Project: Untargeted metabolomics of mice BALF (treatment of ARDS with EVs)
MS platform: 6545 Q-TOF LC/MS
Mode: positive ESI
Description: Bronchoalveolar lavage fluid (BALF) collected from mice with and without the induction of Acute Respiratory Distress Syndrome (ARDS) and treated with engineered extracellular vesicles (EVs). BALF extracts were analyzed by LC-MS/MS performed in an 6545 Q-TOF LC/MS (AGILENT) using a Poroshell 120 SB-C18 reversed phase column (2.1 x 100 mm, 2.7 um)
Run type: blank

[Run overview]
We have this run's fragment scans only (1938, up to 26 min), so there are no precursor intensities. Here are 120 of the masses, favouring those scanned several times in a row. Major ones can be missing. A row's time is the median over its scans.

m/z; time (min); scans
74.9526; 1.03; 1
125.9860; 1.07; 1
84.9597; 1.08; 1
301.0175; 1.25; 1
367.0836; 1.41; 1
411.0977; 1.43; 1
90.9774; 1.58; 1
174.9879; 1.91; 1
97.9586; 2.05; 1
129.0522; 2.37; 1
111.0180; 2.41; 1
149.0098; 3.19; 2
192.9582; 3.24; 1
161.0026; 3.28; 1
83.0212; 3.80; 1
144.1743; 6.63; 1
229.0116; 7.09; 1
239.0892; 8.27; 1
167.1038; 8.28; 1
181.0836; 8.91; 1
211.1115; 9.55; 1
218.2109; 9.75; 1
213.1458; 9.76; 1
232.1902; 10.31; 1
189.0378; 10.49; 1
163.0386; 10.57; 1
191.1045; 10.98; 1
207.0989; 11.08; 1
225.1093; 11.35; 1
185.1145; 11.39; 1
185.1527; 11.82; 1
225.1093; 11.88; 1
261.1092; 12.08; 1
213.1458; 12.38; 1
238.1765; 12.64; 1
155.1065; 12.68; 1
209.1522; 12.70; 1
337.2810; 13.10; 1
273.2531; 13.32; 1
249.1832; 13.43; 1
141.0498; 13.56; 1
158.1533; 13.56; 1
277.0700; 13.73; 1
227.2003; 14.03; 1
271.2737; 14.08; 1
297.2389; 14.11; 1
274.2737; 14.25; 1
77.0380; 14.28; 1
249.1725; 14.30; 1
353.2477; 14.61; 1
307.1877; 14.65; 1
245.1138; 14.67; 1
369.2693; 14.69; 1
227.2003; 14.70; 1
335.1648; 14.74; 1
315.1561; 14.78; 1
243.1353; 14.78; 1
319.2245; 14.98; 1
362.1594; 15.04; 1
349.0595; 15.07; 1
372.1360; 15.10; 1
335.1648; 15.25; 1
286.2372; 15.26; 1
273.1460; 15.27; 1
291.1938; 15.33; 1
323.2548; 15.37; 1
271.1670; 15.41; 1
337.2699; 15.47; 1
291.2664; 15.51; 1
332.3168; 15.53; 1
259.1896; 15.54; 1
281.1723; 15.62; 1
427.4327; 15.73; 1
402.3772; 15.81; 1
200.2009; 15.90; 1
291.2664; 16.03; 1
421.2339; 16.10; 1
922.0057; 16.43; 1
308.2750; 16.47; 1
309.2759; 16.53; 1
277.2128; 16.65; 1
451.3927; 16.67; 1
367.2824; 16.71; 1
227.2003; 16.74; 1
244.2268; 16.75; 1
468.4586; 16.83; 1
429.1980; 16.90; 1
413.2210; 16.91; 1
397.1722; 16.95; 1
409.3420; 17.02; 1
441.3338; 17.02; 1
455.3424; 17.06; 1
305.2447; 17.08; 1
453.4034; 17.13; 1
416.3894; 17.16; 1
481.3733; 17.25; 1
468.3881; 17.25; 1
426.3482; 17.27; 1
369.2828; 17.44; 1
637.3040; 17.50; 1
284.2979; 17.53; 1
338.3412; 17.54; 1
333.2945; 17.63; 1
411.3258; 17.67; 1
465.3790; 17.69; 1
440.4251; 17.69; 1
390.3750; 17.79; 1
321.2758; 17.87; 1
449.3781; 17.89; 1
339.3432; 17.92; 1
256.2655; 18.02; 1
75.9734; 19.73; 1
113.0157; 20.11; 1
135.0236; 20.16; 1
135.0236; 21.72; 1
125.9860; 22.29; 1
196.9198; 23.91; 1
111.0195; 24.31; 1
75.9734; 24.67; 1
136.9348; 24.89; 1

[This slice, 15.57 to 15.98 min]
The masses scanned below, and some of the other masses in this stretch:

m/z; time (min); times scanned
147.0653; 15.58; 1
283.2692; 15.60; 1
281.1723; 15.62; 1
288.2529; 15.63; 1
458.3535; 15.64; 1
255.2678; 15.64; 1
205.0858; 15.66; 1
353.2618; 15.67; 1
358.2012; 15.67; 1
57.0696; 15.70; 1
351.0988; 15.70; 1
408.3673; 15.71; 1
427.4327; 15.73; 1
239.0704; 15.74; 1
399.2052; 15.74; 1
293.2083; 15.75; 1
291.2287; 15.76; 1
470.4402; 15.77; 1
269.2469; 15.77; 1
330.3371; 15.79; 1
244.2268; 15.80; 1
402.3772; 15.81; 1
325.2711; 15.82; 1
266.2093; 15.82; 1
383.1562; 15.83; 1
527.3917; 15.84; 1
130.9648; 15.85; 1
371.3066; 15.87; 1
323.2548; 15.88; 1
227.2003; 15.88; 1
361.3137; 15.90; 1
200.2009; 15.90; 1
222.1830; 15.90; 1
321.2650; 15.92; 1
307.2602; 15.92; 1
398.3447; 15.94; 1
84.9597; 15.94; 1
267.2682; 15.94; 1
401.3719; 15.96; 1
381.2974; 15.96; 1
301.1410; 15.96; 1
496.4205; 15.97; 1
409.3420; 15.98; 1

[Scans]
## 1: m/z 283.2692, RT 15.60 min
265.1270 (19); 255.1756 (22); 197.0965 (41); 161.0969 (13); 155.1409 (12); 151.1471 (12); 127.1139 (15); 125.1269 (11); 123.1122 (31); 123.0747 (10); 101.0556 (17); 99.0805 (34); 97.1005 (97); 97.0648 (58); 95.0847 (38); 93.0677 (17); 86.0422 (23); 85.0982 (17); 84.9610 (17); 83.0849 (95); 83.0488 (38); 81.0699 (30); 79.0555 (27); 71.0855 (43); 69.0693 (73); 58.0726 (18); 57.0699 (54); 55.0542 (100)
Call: Formula: undetermined. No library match.

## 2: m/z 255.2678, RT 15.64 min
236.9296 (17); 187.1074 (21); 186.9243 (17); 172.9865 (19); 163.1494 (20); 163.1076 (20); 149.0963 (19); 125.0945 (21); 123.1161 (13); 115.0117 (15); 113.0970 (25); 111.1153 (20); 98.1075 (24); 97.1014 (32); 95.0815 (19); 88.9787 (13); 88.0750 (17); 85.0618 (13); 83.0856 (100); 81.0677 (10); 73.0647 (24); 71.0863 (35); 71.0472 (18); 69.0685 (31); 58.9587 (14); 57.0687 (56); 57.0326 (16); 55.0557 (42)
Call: Formula: undetermined. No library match.

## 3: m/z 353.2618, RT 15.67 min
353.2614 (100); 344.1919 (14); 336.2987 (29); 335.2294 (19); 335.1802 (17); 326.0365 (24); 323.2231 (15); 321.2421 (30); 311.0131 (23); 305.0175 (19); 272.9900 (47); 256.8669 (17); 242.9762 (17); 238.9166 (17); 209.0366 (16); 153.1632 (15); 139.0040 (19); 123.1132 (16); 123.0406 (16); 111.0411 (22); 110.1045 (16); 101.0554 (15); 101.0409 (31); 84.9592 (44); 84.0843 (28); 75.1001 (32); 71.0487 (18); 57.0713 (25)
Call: Tentative composition C23H38K+. Another ion of the same compound would help confirm this. Much of the strong signal is not assigned to this ion.

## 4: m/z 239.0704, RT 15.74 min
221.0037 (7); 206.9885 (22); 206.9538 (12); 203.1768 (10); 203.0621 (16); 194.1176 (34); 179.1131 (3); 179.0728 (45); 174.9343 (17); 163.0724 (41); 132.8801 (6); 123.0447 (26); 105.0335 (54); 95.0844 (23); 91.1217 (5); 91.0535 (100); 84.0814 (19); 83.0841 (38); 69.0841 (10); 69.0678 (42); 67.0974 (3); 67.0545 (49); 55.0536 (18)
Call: Formula candidates: C7H15N2O5S+, score 0.18. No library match.

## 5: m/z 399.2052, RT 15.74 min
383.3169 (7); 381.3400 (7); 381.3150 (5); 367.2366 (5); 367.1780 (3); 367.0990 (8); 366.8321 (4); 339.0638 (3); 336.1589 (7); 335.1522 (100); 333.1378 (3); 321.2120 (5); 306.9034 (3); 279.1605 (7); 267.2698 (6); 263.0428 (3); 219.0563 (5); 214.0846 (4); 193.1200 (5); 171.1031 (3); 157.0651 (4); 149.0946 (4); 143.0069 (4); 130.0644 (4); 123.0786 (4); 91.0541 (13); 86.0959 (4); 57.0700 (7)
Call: Formula: undetermined. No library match.

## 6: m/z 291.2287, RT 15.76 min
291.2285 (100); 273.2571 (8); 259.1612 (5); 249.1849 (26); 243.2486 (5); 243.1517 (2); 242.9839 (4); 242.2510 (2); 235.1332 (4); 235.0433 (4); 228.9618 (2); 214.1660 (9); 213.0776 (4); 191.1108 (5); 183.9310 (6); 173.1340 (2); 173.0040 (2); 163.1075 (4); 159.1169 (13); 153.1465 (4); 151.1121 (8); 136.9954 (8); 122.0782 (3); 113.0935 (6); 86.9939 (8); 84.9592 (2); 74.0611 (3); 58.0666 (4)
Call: Tentative composition C17H32NaO2+. Another ion of the same compound would help confirm this.

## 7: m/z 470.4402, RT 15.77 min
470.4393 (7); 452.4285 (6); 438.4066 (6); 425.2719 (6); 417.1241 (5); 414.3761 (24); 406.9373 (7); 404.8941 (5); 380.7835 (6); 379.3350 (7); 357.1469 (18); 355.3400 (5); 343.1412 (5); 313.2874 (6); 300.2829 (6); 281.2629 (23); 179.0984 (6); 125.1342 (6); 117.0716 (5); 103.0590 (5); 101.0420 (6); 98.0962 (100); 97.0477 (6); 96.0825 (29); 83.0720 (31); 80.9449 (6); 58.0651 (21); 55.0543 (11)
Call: Precursor loses C4H8 to 414.3761. Formula candidates: C32H56NO+, score 0.86; C29H60NOS+, score 0.10. Top candidate: [M+H]+ of C32H55NO. If C32H56NO+: fragment formulas: 452.4285 C32H54N+, 438.4066 C31H52N+, 414.3761 C28H48NO+, 313.2874 C23H37+, 98.0962 C6H12N+, 58.0651 C3H8N+, 55.0543 C4H7+. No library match.

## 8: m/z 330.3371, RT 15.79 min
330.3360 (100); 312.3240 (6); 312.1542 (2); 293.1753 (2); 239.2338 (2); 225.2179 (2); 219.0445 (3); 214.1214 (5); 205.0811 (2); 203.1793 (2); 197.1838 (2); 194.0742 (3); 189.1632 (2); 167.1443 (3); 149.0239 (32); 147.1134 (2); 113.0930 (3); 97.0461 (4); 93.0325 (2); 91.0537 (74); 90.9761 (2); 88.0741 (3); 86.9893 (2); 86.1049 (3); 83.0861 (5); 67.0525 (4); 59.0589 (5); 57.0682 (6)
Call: Tentative composition C20H44NO2+. A better scan would help confirm this.

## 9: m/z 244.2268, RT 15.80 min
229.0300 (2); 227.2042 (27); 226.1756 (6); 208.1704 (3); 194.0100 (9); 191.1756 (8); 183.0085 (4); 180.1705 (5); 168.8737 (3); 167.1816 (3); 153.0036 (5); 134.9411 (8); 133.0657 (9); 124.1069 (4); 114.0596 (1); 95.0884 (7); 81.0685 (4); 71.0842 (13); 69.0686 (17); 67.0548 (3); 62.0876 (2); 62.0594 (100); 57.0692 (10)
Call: [M+H]+ of NAE 12:0, C14H29NO2 (rule-based lipid annotation).
Peak formulas, by exact mass: 57.0692 C4H9+ | 62.0594 C2H8NO+

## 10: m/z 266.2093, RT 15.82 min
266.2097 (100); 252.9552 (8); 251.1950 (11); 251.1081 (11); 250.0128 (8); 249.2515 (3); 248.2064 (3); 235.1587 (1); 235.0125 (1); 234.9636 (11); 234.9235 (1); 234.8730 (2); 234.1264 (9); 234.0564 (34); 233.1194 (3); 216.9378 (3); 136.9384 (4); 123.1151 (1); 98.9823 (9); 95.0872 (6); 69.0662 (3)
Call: Comes out with scan 9, and together they fit one molecule, C14H29NO2, as [M+H]+ there and [M+Na]+ here. That would make the ion C14H29NNaO2+.

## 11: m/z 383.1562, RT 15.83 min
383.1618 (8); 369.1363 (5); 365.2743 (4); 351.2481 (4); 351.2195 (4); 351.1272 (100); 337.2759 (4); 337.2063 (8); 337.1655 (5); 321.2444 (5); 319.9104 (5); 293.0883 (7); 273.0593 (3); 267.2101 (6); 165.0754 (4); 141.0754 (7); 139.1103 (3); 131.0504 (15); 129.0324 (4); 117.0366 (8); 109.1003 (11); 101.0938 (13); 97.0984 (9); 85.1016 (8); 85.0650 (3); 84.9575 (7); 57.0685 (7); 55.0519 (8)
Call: Precursor loses CH4O to 351.1272. Formula: undetermined. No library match.

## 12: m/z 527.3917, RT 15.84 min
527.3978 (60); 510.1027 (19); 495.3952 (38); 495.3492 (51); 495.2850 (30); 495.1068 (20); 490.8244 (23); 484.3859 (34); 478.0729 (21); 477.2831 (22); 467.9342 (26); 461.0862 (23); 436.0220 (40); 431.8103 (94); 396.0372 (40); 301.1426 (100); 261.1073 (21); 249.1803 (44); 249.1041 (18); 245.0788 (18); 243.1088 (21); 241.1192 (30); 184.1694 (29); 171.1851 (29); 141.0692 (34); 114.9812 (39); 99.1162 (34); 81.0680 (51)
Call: Precursor loses HNCO to 484.3859. Formula: undetermined. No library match.

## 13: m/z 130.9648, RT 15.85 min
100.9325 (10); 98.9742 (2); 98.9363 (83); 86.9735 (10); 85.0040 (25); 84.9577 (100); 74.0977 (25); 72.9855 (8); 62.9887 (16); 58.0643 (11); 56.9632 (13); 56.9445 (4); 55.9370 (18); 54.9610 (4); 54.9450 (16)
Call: Likely inorganic or metal-containing ion. Confidence 0.80.

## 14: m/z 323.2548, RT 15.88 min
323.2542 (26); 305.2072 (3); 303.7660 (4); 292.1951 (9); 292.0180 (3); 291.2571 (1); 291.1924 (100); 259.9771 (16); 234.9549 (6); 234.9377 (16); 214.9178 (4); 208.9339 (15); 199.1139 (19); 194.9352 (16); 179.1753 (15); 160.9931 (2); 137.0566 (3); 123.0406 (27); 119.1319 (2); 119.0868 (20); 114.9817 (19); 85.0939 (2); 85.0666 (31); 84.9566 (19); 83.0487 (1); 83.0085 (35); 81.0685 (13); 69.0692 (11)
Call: Formula: undetermined. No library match.

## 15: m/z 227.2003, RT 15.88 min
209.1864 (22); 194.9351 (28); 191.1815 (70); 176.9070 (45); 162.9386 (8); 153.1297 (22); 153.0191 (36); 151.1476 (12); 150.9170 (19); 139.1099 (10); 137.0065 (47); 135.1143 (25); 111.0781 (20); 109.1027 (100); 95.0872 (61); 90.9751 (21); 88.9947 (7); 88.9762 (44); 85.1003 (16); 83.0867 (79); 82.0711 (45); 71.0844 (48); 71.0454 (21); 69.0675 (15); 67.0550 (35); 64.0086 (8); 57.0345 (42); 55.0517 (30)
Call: Appears at about the same time as scan 9, and the two masses fit one molecule, C14H29NO2, as [M+H]+ there and [M+H-NH3]+ here. That would make the ion C14H27O2+.

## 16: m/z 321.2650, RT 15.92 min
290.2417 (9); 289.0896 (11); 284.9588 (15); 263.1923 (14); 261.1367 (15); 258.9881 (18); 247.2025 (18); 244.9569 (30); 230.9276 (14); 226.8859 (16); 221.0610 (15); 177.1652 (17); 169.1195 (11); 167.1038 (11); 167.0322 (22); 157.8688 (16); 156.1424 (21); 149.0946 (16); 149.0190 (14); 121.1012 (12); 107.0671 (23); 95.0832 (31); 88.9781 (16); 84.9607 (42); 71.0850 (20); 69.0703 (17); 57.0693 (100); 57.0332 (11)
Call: Ion formula C17H37O5+; adduct and structure open. A better scan would help confirm this.

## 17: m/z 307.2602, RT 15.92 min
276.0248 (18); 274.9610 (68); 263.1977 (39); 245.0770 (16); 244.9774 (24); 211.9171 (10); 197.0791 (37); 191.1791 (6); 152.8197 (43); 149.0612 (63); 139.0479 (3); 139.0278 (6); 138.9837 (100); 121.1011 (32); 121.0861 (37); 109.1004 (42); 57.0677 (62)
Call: Formula: undetermined. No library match.

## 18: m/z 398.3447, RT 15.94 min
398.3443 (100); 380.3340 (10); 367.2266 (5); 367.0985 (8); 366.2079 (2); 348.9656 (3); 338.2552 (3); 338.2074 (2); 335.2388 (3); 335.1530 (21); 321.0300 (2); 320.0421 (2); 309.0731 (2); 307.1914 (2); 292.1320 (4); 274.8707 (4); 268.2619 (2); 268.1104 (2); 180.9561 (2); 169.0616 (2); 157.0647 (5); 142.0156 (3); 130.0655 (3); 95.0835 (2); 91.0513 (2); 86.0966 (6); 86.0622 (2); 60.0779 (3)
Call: Precursor loses H2O to 380.3340. Formula: undetermined. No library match.

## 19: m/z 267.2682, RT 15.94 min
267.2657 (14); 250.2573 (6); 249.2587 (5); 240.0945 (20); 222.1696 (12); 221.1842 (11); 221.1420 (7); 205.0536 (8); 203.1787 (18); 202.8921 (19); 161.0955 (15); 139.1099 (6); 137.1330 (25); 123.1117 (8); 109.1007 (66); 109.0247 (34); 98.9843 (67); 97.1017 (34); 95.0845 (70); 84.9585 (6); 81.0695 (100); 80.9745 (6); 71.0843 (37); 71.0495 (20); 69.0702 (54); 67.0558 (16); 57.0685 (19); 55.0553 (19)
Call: Tentative composition C18H35O+. A better scan would help confirm this. Confidence 0.87.
Peak formulas, by exact mass: 55.0553 C4H7+ | 69.0702 C5H9+ | 71.0495 C4H7O+ | 81.0695 C6H9+ | 95.0845 C7H11+ | 97.1017 C7H13+ | 109.1007 C8H13+ | 137.1330 C10H17+ | 249.2587 C18H33+ (H2O lost) | 267.2657 C18H35O+ precursor

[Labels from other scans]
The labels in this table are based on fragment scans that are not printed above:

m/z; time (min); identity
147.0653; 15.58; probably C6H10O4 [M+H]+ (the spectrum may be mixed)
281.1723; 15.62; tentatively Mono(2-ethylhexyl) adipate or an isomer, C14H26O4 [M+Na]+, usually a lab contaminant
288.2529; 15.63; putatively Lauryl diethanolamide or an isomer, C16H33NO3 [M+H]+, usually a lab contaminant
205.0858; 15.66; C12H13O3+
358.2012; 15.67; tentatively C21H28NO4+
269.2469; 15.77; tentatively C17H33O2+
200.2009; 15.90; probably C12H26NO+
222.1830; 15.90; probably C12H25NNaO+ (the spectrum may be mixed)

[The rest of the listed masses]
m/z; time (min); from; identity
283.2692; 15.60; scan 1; unknown
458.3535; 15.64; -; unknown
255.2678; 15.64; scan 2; unknown
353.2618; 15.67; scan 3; tentatively C23H38K+ (the spectrum may be mixed)
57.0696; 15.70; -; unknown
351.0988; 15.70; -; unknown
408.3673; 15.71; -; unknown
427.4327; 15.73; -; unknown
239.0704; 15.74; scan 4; unknown
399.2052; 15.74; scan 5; unknown
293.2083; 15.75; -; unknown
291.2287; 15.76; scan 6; tentatively C17H32NaO2+
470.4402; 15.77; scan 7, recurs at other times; unknown (perhaps background, or a peak's tail)
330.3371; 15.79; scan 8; tentatively C20H44NO2+
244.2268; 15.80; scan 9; NAE 12:0, C14H29NO2 [M+H]+
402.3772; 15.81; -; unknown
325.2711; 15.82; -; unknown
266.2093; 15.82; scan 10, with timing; probably [M+Na]+ of the molecule that gives 244.2268 (NAE 12:0)
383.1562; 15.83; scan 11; unknown
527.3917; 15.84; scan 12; unknown
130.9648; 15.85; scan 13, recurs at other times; probably an inorganic or metal-containing ion (perhaps background, or a peak's tail)
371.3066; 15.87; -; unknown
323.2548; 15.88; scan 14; unknown
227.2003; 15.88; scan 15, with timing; probably [M+H-NH3]+ of the molecule that gives 244.2268 (NAE 12:0)
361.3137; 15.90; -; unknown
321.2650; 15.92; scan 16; probably C17H37O5+
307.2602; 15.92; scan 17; unknown
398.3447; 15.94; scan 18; unknown
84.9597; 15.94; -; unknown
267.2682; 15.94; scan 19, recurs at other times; tentatively C18H35O+ (perhaps background, or a peak's tail)
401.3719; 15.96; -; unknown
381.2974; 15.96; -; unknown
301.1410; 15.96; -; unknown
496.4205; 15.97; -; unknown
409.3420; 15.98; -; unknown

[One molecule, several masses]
- At 15.80 min, 3 masses probably come from one molecule, NAE 12:0 (C14H29NO2): 244.2268 [M+H]+, 266.2093 [M+Na]+ and 227.2003 [M+H-NH3]+.